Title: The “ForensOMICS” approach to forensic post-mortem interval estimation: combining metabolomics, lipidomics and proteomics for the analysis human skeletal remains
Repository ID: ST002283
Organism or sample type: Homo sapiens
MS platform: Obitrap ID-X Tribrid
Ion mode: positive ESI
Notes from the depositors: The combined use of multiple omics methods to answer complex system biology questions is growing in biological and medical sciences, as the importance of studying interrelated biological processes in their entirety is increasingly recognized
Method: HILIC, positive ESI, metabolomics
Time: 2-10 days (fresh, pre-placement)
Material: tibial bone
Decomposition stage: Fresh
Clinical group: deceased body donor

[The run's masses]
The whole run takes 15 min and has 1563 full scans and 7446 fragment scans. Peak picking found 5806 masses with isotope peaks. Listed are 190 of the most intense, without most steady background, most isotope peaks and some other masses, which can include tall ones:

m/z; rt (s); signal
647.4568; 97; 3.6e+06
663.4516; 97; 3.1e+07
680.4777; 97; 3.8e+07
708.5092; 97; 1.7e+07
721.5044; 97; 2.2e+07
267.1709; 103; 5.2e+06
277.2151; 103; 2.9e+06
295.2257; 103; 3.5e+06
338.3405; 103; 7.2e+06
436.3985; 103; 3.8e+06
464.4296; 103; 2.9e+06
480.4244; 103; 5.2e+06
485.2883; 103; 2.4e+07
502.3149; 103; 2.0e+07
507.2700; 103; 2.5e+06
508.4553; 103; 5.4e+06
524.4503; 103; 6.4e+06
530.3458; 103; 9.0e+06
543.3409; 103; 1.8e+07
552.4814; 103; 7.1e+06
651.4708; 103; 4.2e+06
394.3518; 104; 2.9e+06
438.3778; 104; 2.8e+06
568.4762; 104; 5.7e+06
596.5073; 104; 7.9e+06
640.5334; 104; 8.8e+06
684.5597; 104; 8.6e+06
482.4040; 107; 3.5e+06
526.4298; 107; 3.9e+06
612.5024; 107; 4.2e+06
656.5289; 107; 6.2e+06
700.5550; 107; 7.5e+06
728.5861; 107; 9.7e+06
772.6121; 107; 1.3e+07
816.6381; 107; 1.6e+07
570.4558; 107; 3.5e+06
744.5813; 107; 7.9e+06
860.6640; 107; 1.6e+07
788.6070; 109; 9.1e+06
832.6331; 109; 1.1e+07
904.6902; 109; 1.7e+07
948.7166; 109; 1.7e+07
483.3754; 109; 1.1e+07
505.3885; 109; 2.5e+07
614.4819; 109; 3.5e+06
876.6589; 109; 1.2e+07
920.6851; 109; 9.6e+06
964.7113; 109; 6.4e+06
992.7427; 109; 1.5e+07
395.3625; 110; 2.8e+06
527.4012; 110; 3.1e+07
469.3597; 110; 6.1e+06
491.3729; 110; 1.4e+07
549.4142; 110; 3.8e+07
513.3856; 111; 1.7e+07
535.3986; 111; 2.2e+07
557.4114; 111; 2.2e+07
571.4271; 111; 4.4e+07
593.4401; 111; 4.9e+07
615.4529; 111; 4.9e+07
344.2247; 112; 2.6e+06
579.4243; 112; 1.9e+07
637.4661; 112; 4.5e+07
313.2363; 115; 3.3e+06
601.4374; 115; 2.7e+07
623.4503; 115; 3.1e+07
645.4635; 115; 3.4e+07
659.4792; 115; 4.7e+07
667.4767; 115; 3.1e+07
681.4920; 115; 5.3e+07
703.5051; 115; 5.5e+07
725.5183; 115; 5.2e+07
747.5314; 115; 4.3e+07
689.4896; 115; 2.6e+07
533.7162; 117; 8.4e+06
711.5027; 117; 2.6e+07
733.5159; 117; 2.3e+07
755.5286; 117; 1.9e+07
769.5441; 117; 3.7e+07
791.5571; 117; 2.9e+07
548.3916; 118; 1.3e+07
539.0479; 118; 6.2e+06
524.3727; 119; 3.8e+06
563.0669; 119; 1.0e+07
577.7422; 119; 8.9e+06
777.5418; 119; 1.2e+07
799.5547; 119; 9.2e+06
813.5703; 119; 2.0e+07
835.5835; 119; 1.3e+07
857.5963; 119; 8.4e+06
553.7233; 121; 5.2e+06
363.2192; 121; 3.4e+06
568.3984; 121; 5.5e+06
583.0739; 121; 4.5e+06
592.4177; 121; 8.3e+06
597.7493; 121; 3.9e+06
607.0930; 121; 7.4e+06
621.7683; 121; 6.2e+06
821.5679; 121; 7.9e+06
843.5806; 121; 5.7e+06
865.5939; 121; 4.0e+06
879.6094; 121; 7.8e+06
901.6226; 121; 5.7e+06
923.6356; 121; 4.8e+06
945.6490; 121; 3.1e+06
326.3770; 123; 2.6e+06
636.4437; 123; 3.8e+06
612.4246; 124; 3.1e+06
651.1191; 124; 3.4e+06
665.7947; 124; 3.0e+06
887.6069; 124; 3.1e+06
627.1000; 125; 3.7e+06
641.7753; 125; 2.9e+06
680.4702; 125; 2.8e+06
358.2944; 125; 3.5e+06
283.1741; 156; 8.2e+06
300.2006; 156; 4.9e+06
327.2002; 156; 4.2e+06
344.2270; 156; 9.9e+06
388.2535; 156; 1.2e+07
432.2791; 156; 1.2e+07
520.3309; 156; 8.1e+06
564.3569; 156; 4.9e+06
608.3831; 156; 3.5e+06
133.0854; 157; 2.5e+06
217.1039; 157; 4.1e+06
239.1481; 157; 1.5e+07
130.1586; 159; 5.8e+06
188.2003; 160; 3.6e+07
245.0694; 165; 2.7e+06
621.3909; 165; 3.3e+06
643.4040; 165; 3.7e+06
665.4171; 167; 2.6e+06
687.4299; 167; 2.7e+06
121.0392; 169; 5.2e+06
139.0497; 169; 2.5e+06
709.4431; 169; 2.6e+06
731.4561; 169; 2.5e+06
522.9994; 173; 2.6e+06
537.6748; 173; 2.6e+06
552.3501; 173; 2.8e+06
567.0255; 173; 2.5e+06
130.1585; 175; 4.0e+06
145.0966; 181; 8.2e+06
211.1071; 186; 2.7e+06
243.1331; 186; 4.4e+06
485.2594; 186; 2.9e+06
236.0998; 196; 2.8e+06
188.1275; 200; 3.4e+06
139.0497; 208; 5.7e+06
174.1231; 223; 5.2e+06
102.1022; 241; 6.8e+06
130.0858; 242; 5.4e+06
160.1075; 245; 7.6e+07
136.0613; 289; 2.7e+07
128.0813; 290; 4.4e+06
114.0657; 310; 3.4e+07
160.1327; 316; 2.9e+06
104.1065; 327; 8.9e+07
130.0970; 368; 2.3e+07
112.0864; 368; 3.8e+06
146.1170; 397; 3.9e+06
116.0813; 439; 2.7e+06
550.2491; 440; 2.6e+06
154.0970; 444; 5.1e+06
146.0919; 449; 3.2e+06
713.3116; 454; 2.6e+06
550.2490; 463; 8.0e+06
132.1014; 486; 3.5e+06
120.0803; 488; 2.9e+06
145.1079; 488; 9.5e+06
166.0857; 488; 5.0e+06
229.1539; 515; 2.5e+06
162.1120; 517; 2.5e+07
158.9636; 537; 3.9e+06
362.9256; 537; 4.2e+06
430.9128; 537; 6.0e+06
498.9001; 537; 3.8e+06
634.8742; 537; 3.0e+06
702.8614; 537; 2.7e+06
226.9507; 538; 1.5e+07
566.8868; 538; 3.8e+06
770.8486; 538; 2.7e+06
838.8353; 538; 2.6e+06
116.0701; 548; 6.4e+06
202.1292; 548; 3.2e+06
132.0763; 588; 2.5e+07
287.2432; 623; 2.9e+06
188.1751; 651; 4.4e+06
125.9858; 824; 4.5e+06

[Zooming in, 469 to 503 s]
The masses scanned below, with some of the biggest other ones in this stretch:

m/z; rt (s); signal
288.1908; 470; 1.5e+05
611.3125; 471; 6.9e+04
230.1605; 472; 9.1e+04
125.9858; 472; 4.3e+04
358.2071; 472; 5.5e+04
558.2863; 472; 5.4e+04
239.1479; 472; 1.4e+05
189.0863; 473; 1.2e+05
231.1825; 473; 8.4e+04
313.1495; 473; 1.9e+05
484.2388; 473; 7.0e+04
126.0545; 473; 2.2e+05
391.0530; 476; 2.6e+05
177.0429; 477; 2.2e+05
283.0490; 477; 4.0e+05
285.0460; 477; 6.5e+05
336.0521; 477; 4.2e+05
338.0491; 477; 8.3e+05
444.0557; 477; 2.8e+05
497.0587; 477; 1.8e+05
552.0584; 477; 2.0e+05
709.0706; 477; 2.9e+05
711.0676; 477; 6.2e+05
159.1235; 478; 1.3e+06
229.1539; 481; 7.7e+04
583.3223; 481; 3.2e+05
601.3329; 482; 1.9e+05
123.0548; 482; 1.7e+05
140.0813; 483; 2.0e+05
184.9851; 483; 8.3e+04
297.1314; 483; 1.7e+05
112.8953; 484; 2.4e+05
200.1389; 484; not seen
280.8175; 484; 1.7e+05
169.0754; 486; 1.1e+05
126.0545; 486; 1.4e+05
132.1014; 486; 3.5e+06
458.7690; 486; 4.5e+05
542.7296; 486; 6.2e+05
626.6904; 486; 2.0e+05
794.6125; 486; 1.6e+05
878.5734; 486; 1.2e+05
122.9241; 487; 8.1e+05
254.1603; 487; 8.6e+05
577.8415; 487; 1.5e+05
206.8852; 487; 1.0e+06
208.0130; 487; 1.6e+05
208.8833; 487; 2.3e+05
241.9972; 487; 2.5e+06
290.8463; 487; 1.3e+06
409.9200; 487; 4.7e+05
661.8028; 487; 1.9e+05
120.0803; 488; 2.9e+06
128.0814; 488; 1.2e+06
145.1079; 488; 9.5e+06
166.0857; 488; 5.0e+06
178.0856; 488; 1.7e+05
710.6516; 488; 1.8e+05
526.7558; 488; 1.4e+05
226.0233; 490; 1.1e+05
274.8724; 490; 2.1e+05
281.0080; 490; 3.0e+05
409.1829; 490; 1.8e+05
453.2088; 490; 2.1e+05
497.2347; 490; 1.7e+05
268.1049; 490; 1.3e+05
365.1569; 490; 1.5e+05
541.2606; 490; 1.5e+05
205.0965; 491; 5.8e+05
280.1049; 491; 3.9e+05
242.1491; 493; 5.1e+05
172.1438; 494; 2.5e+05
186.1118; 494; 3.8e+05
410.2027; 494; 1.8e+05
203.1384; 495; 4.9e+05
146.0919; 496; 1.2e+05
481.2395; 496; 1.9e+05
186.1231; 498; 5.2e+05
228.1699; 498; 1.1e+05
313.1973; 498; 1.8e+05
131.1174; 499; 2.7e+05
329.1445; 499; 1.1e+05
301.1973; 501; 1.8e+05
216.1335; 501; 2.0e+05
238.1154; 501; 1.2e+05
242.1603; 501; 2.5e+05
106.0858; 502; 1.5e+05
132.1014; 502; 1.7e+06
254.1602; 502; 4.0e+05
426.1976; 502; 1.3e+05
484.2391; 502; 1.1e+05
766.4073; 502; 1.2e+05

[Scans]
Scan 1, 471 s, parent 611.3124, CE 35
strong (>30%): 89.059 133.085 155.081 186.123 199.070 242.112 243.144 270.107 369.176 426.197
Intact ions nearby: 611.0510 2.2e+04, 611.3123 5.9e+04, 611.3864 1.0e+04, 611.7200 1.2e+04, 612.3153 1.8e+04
Formula: undetermined. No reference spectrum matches.

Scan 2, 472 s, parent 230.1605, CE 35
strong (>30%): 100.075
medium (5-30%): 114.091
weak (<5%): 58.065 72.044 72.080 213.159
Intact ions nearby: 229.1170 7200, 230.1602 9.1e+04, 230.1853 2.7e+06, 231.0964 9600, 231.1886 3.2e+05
Ion formula probably C9H20N5O2+. The spectrum may be mixed.
Peak formulas, by exact mass: 72.044 C3H6NO+; 100.075 C5H10NO+; 114.091 C6H12NO+

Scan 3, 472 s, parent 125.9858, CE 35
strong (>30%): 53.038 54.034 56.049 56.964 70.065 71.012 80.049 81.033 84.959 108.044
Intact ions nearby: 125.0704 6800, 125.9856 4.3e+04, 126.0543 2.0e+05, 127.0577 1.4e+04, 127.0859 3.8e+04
Formula: undetermined. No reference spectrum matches. The spectrum may be mixed.

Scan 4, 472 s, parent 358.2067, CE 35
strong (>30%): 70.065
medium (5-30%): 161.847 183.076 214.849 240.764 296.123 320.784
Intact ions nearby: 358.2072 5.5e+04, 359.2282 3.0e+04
Ion formula probably C15H28N5O5+. A better scan would help confirm this.
Peak formulas, by exact mass: 70.065 C4H8N+; 183.076 C8H11N2O3+

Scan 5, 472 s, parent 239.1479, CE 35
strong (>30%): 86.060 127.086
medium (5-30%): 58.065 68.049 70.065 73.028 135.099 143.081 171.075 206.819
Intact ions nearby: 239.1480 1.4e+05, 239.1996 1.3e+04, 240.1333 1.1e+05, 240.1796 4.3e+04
Formula: undetermined. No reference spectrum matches.

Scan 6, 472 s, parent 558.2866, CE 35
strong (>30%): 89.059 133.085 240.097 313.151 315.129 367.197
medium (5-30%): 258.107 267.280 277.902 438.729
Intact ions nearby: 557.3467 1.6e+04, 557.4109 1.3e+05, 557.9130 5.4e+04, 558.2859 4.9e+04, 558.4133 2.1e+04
Formula: undetermined. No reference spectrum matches. The spectrum may be mixed.

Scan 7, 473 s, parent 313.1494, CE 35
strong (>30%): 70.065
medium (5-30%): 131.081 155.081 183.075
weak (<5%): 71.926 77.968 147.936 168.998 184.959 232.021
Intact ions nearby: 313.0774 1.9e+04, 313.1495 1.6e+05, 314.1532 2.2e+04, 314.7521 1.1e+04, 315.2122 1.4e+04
C13H21N4O5+; most likely C13H20N4O5 as [M+H]+. No structure assigned.
Peak formulas, by exact mass: 70.065 C4H8N+; 131.081 C5H11N2O2+; 155.081 C7H11N2O2+; 183.075 C8H11N2O3+

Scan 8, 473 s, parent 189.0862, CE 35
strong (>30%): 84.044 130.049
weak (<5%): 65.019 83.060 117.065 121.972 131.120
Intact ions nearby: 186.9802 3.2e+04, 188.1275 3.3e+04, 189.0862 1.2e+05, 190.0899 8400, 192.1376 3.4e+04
[M+H]+ of C7H12N2O4; best candidate, uncertain: Aceglutamide, CC(=O)NC(CCC(N)=O)C(=O)O. Class: Carboxylic acids and derivatives.
Peak formulas, by exact mass: 83.060 C4H7N2+; 84.044 C4H6NO+; 130.049 C5H8NO3+ loss of C2H5NO
Possible structures for C7H12N2O4 [M+H]+ (probability): 0.67 Aceglutamide, CC(=O)NC(CCC(N)=O)C(=O)O; 0.33 other

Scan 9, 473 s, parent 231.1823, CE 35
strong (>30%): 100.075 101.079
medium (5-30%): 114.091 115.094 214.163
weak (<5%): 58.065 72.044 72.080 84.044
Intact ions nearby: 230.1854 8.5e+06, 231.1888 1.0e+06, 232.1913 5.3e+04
Formula: undetermined. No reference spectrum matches. The spectrum may be mixed.

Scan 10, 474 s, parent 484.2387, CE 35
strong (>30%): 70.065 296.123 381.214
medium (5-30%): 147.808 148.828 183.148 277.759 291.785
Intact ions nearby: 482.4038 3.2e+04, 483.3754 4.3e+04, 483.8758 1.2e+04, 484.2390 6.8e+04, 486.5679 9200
C21H34N5O8+; most likely C21H33N5O8 as [M+H]+. No structure assigned. A better scan would help confirm this.
Peak formulas, by exact mass: 70.065 C4H8N+; 183.148 C10H19N2O+; 296.123 C13H18N3O5+

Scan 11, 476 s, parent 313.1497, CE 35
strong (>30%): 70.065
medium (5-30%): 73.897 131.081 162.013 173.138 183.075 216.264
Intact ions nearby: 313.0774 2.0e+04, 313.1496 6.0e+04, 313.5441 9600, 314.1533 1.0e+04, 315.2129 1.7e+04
C13H21N4O5+; most likely C13H20N4O5 as [M+H]+. No structure assigned.
Peak formulas, by exact mass: 70.065 C4H8N+; 131.081 C5H11N2O2+; 183.075 C8H11N2O3+

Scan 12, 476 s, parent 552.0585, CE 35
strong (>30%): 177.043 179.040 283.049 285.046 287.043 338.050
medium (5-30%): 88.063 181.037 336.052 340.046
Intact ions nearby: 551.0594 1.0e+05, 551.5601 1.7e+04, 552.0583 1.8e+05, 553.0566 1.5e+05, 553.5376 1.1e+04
Formula: undetermined. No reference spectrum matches.

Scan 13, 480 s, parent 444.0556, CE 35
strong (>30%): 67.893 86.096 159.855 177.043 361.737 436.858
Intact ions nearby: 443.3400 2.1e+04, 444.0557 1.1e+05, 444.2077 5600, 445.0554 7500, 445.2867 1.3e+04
Reads as inorganic or metal-containing ion.

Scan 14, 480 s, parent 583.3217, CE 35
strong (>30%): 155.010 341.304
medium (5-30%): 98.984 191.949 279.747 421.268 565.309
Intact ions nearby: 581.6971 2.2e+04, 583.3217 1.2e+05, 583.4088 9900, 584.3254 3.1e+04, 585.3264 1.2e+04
Likely the lipid LPI 18:0 (C27H53O12P, [M+H-H2O]+).
Peak formulas, by exact mass: 98.984 H4O4P+; 155.010 C3H8O5P+; 341.304 C21H41O3+; 421.268 C21H42O6P+; 565.309 C27H50O10P+ loss of H2O

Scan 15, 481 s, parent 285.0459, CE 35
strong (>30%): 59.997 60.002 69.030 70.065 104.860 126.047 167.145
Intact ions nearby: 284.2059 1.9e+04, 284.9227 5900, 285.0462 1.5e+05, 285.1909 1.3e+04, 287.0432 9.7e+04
Likely Sulfaethidole, CCc1nnc(NS(=O)(=O)c2ccc(N)cc2)s1 or a close isomer (C10H12N4O2S2, [M+H]+). A better scan would help confirm this.
Peak formulas, by exact mass: 70.065 C4H8N+
Possible structures for C10H12N4O2S2 [M+H]+ (probability): 0.35 Sulfaethidole, CCc1nnc(NS(=O)(=O)c2ccc(N)cc2)s1; 0.65 other

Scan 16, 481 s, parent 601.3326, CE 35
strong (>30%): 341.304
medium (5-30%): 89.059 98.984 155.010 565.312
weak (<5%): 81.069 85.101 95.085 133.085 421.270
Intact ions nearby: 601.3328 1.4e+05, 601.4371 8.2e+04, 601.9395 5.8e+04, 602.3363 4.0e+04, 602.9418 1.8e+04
Elutes with scan 14, and the two masses fit one molecule, C27H53O12P, as [M+H-H2O]+ there and [M+H]+ here. Likely the lipid LPI 18:0 (C27H53O12P, [M+H]+). The spectrum may be mixed.
Peak formulas, by exact mass: 85.101 C6H13+; 89.059 C4H9O2+; 98.984 H4O4P+; 155.010 C3H8O5P+; 341.304 C21H41O3+; 421.270 C21H42O6P+; 565.312 C27H50O10P+ loss of 2 H2O

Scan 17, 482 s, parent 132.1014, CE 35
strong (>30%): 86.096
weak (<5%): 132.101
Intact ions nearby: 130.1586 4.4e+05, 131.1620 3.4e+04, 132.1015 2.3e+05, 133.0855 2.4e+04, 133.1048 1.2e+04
C6H14NO2+; most likely C6H13NO2 as [M+H]+. No structure assigned. Class: Carboxylic acids and derivatives.
Peak formulas, by exact mass: 86.096 C5H12N+ loss of CH2O2; 132.101 C6H14NO2+ (precursor)
Possible structures for C6H13NO2 [M+H]+ (probability): 0.36 Leucine, CC(C)CC(N)C(=O)O; 0.15 Norleucine, CCCCC(N)C(=O)O; 0.49 other

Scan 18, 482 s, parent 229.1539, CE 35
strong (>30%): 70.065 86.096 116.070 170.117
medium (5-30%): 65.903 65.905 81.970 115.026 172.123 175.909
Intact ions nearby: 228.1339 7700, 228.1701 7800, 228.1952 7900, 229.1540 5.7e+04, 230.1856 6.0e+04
C11H21N2O3+; most likely C11H20N2O3 as [M+H]+. No structure assigned. Class: Carboxylic acids and derivatives.
Peak formulas, by exact mass: 70.065 C4H8N+; 86.096 C5H12N+; 116.070 C5H10NO2+; 170.117 C9H16NO2+ loss of C2H5NO
Possible structures for C11H20N2O3 [M+H]+ (probability): 0.25 Leucylproline, CC(C)CC(N)C(=O)N1CCCC1C(=O)O; 0.16 H-Ile-Pro-OH, CCC(C)C(N)C(=O)N1CCCC1C(=O)O; 0.59 other

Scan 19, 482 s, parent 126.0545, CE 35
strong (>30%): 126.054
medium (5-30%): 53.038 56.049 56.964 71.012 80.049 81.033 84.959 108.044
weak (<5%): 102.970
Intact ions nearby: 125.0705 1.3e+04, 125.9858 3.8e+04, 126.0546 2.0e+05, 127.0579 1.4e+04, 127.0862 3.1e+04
C6H8NO2+; most likely C6H7NO2 as [M+H]+. No structure assigned.
Peak formulas, by exact mass: 53.038 C4H5+ loss of C2H3NO2; 56.049 C3H6N+ loss of C3H2O2; 71.012 C3H3O2+ loss of C3H5N; 80.049 C5H6N+ loss of CH2O2; 81.033 C5H5O+ loss of CH3NO; 108.044 C6H6NO+ loss of H2O; 126.054 C6H8NO2+ (precursor)
Possible structures for C6H7NO2 [M+H]+ (probability): 0.09 7-methyl-4H-1,4-oxazepin-5-one, CC1=CC(=O)NC=CO1; 0.06 2-methyl-4H-1,4-oxazepin-5-one, CC1=CNC(=O)C=CO1; 0.04 Cc1occc(=O)c1N (in silico); 0.03 2-methyl-1,4-oxazepin-6-ol, CC1=CN=CC(O)=CO1; 0.03 Cc1c(N)occc1=O (in silico); 0.75 other

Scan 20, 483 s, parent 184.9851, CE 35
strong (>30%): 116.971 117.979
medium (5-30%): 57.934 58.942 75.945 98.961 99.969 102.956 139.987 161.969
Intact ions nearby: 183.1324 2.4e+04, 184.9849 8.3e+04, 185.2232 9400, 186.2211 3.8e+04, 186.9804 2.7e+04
Reads as inorganic or metal-containing ion.

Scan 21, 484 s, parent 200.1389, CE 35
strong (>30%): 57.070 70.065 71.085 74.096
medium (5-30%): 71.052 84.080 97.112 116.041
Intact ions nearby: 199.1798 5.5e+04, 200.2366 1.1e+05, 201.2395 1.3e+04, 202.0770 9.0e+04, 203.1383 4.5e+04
Ion formula probably C9H18N3O2+.
Peak formulas, by exact mass: 57.070 C4H9+; 70.065 C4H8N+; 71.085 C5H11+; 74.096 C4H12N+; 84.080 C5H10N+

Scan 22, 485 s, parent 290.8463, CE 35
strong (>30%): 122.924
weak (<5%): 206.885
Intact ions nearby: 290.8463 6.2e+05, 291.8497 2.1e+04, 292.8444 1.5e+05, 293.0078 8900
Reads as inorganic or metal-containing ion.

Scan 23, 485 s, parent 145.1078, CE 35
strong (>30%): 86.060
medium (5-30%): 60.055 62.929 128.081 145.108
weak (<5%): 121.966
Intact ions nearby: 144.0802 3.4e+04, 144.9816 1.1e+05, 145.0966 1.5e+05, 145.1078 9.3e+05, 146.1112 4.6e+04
[M+H]+ of C5H12N4O, probably 4-guanidinobutanamide, NC(=O)CCCN=C(N)N.
Peak formulas, by exact mass: 86.060 C4H8NO+ loss of CH5N3; 128.081 C5H10N3O+ loss of NH3; 145.108 C5H13N4O+ (precursor)
Possible structures for C5H12N4O [M+H]+ (probability): 0.82 4-guanidinobutanamide, NC(=O)CCCN=C(N)N; 0.18 other

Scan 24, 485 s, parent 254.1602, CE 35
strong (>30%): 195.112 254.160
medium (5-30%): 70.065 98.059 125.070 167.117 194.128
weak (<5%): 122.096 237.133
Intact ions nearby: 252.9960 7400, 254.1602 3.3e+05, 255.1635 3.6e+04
Tentatively Verpacamide A, NC(N)=NCCCC1NC(=O)C2CCCN2C1=O or a related isomer (C11H19N5O2, [M+H]+). Class: Carboxylic acids and derivatives.
Peak formulas, by exact mass: 70.065 C4H8N+; 98.059 C5H8NO+; 125.070 C6H9N2O+; 167.117 C9H15N2O+ loss of C2H5N3O; 194.128 C10H16N3O+ loss of CH4N2O; 195.112 C10H15N2O2+ loss of CH5N3; 254.160 C11H20N5O2+ (precursor)

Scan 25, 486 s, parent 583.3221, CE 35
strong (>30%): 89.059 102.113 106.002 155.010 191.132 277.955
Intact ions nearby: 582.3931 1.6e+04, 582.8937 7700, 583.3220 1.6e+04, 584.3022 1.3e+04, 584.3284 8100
Ion formula probably C32H48NaO8+.

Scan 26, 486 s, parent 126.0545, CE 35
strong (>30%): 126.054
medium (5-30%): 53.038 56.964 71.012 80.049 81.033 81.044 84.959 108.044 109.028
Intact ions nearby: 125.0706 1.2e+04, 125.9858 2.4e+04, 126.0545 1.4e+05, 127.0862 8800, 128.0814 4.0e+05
C6H8NO2+; most likely C6H7NO2 as [M+H]+. No structure assigned.
Peak formulas, by exact mass: 53.038 C4H5+ loss of C2H3NO2; 71.012 C3H3O2+ loss of C3H5N; 80.049 C5H6N+ loss of CH2O2; 81.033 C5H5O+ loss of CH3NO; 108.044 C6H6NO+ loss of H2O; 109.028 C6H5O2+ loss of NH3; 126.054 C6H8NO2+ (precursor)
Possible structures for C6H7NO2 [M+H]+ (probability): 0.08 2-methyl-4H-1,4-oxazepin-5-one, CC1=CNC(=O)C=CO1; 0.07 Cc1c[nH]c(=O)cc1O; 0.04 2H-oxazocin-6-ol, Oc1ccc[nH]occ1; 0.04 4-hydroxy-2-methyl-3H-pyridin-6-one, CC1=NC(=O)C=C(O)C1; 0.77 other

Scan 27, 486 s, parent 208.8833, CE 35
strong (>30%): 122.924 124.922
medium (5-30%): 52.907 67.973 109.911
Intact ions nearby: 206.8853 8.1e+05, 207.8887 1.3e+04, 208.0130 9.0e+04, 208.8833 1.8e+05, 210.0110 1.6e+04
Reads as inorganic or metal-containing ion.

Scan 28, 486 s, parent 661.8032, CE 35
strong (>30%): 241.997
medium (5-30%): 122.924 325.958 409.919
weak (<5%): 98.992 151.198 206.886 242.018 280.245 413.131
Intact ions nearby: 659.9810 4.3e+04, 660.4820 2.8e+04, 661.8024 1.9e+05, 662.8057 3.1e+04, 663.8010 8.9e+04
Reads as inorganic or metal-containing ion.

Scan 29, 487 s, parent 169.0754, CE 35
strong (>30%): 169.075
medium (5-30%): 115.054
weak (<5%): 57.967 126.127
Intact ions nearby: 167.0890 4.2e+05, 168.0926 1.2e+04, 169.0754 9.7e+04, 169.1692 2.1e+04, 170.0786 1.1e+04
C11H9N2+; most likely C11H8N2 as [M+H]+. No structure assigned.
Peak formulas, by exact mass: 115.054 C9H7+ loss of C2H2N2; 169.075 C11H9N2+ (precursor)
Possible structures for C11H8N2 [M+H]+ (probability): 0.41 Norharman, c1ccc2c(c1)[nH]c1cnccc12; 0.07 Carboline, c1ccc2c(c1)[nH]c1ncccc12; 0.03 3H-pyrrolo[2,3-c]quinoline, c1ccc2c(c1)ncc1[nH]ccc12; 0.49 other

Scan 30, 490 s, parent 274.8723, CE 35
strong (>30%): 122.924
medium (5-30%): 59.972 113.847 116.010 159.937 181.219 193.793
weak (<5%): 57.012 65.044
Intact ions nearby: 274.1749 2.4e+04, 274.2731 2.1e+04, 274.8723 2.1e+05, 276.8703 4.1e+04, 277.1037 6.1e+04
Reads as inorganic or metal-containing ion.

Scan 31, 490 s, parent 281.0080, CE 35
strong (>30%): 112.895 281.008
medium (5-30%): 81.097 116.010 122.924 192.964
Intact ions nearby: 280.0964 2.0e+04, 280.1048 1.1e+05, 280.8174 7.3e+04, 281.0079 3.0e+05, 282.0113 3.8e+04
Reads as inorganic or metal-containing ion.

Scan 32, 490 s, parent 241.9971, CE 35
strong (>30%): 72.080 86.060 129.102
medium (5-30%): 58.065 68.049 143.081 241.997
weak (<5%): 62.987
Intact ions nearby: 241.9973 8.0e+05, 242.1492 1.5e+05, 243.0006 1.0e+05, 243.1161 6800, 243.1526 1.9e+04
Formula: undetermined. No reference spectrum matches.

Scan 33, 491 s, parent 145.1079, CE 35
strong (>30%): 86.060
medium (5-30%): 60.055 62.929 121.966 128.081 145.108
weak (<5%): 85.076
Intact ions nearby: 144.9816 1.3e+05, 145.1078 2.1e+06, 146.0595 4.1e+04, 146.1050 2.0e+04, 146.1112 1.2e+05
[M+H]+ of C5H12N4O, probably 4-guanidinobutanamide, NC(=O)CCCN=C(N)N.
Peak formulas, by exact mass: 86.060 C4H8NO+ loss of CH5N3; 128.081 C5H10N3O+ loss of NH3; 145.108 C5H13N4O+ (precursor)
Possible structures for C5H12N4O [M+H]+ (probability): 0.81 4-guanidinobutanamide, NC(=O)CCCN=C(N)N; 0.19 other

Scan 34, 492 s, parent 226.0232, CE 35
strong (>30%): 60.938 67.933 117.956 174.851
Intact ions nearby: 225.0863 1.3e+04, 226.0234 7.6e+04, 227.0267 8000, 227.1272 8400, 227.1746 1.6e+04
Reads as inorganic or metal-containing ion.

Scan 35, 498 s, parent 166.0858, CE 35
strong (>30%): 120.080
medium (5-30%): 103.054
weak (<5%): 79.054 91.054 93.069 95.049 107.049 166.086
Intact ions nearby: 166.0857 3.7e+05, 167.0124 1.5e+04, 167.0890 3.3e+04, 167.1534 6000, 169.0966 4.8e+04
Neutral formula C9H11NO2 ([M+H]+); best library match Phenylalanine, SMILES NC(Cc1ccccc1)C(=O)O. A positional isomer or stereoisomer could give the same spectrum.
Peak formulas, by exact mass: 79.054 C6H7+ loss of C3H5NO2; 91.054 C7H7+ loss of C2H5NO2; 93.069 C7H9+ loss of C2H3NO2; 95.049 C6H7O+ loss of C3H5NO; 103.054 C8H7+ loss of CH5NO2; 107.049 C7H7O+ loss of C2H5NO; 120.080 C8H10N+ loss of CH2O2; 166.086 C9H12NO2+ (precursor)

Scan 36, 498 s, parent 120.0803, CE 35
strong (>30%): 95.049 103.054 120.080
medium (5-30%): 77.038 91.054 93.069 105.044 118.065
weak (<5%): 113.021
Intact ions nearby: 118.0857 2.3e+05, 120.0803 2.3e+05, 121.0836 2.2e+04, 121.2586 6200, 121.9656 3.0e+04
Comes out with scan 35, which has this ion among its fragments, so it may be a piece broken off in the ion source. Without that clue: Composition C8H10N+; not identified further. Possibly formed in the source.
Peak formulas, by exact mass: 77.038 C6H5+ loss of C2H5N; 91.054 C7H7+ loss of CH3N; 93.069 C7H9+ loss of HCN; 103.054 C8H7+ loss of NH3; 120.080 C8H10N+ (precursor)

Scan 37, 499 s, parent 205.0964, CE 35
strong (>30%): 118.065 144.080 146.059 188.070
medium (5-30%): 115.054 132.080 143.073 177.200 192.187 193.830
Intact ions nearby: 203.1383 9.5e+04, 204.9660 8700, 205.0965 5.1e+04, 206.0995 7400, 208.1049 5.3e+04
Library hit: Tryptophan; C11H12N2O2; [M+H]+; NC(Cc1c[nH]c2ccccc12)C(=O)O. Compound class: Organoheterocyclic compounds > Indoles and derivatives.
Peak formulas, by exact mass: 115.054 C9H7+ loss of C2H6N2O2; 118.065 C8H8N+ loss of C3H5NO2; 132.080 C9H10N+ loss of C2H3NO2; 143.073 C10H9N+•; 144.080 C10H10N+ loss of CH3NO2; 146.059 C9H8NO+ loss of C2H5NO; 188.070 C11H10NO2+ loss of NH3

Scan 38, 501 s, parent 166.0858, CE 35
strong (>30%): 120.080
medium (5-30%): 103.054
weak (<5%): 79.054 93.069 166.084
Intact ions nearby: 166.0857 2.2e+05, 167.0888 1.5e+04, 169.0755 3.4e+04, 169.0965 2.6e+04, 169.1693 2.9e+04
[M+H]+, C9H11NO2, NC(Cc1ccccc1)C(=O)O, Phenylalanine [level 2].
Peak formulas, by exact mass: 79.054 C6H7+ loss of C3H5NO2; 93.069 C7H9+ loss of C2H3NO2; 103.054 C8H7+ loss of CH5NO2; 120.080 C8H10N+ phenylalanine immonium; 166.084 C9H12NO2+ (precursor)

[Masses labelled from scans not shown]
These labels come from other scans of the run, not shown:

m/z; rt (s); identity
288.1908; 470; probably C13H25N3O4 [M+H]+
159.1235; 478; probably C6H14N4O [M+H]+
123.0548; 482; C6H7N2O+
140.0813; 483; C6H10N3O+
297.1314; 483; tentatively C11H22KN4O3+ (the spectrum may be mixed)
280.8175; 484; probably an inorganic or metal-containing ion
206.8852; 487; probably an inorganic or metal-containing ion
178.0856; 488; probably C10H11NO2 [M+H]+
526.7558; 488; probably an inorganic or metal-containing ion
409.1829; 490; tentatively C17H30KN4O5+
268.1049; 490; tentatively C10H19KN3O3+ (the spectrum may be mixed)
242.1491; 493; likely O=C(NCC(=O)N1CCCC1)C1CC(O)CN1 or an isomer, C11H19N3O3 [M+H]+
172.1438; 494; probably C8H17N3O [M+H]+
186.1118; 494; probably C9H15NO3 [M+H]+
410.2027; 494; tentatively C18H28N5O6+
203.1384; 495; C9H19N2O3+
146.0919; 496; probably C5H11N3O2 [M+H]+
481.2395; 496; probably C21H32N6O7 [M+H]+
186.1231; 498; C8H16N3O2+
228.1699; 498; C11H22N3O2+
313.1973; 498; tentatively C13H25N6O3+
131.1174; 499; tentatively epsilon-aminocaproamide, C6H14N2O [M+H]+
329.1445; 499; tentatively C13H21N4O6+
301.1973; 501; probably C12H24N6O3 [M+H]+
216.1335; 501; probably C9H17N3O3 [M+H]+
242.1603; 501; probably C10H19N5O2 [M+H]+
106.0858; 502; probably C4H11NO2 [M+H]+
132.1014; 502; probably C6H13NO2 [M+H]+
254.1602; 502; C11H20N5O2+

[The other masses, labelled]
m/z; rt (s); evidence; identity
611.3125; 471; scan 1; unassigned
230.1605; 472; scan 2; tentatively C9H20N5O2+ (the spectrum may be mixed)
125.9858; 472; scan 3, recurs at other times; unassigned (perhaps background, or a peak's tail)
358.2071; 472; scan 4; tentatively C15H28N5O5+
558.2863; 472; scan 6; unassigned
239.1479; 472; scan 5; unassigned
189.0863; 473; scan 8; tentatively Aceglutamide, C7H12N2O4 [M+H]+
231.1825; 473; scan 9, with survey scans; probably an isotope peak of 230.1855
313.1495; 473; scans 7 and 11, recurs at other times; probably C13H20N4O5 [M+H]+ (perhaps background, or a peak's tail)
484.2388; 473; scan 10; probably C21H33N5O8 [M+H]+
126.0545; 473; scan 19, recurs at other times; probably C6H7NO2 [M+H]+ (perhaps background, or a peak's tail)
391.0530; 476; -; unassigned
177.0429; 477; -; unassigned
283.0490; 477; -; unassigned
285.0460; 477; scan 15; likely Sulfaethidole or an isomer, C10H12N4O2S2 [M+H]+, often an added standard
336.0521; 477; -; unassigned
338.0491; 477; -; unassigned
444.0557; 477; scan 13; probably an inorganic or metal-containing ion
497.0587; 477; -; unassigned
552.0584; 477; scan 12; unassigned
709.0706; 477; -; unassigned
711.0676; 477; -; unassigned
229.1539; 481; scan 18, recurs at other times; probably C11H20N2O3 [M+H]+ (perhaps background, or a peak's tail)
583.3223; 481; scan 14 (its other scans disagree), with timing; probably [M+H-H2O]+ of the molecule that gives 601.3329 (likely LPI 18:0)
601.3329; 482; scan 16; likely LPI 18:0, C27H53O12P [M+H]+ (the spectrum may be mixed)
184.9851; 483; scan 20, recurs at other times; probably an inorganic or metal-containing ion (perhaps background, or a peak's tail)
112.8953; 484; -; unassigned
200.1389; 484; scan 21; tentatively C9H18N3O2+ (not in the survey scan, so doubtful)
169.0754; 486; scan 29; probably C11H8N2 [M+H]+
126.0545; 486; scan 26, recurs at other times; probably C6H7NO2 [M+H]+ (perhaps background, or a peak's tail)
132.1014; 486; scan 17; probably C6H13NO2 [M+H]+
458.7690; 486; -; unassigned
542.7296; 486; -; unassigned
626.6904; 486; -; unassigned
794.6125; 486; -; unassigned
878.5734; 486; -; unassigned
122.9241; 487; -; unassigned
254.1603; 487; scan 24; tentatively Verpacamide A or an isomer, C11H19N5O2 [M+H]+
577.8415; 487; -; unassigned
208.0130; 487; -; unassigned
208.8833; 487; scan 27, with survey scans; probably an isotope peak of 206.8852
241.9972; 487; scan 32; unassigned
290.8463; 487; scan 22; probably an inorganic or metal-containing ion
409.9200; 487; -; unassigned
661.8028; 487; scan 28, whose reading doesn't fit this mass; unassigned
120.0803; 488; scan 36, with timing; C8H10N+, probably an in-source fragment of the molecule that gives 166.0857 (putatively Phenylalanine)
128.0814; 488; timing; probably [M+H-NH3]+ of the molecule that gives 145.1079 (likely 4-guanidinobutanamide)
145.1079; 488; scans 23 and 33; likely 4-guanidinobutanamide, C5H12N4O [M+H]+
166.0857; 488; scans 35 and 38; putatively Phenylalanine, C9H11NO2 [M+H]+
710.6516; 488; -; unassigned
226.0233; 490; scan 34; probably an inorganic or metal-containing ion
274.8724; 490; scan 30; probably an inorganic or metal-containing ion
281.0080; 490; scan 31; probably an inorganic or metal-containing ion
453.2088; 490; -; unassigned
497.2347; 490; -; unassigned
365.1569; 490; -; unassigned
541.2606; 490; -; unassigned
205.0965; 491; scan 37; putatively Tryptophan, C11H12N2O2 [M+H]+
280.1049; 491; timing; probably [M+K]+ of the molecule that gives 242.1491 (likely O=C(NCC(=O)N1CCCC1)C1CC(O)CN1 or an isomer)
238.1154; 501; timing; probably [M+Na]+ of the molecule that gives 216.1335 (C9H17N3O3)
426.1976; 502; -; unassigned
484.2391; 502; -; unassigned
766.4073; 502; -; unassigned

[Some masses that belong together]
- At 482 s, 2 masses probably come from one molecule, likely LPI 18:0 (C27H53O12P): 601.3329 [M+H]+ and 583.3223 [M+H-H2O]+.
- At 488 s, 2 masses probably come from one molecule, likely 4-guanidinobutanamide (C5H12N4O): 145.1079 [M+H]+ and 128.0814 [M+H-NH3]+.
- At 488 s, 2 masses probably come from one molecule, putatively Phenylalanine (C9H11NO2): 166.0857 [M+H]+ and 120.0803 fragment.
- At 493 s, 2 masses probably come from one molecule, likely O=C(NCC(=O)N1CCCC1)C1CC(O)CN1 or an isomer (C11H19N3O3): 242.1491 [M+H]+ and 280.1049 [M+K]+.
- At 501 s, 2 masses probably come from one molecule, C9H17N3O3: 216.1335 [M+H]+ and 238.1154 [M+Na]+.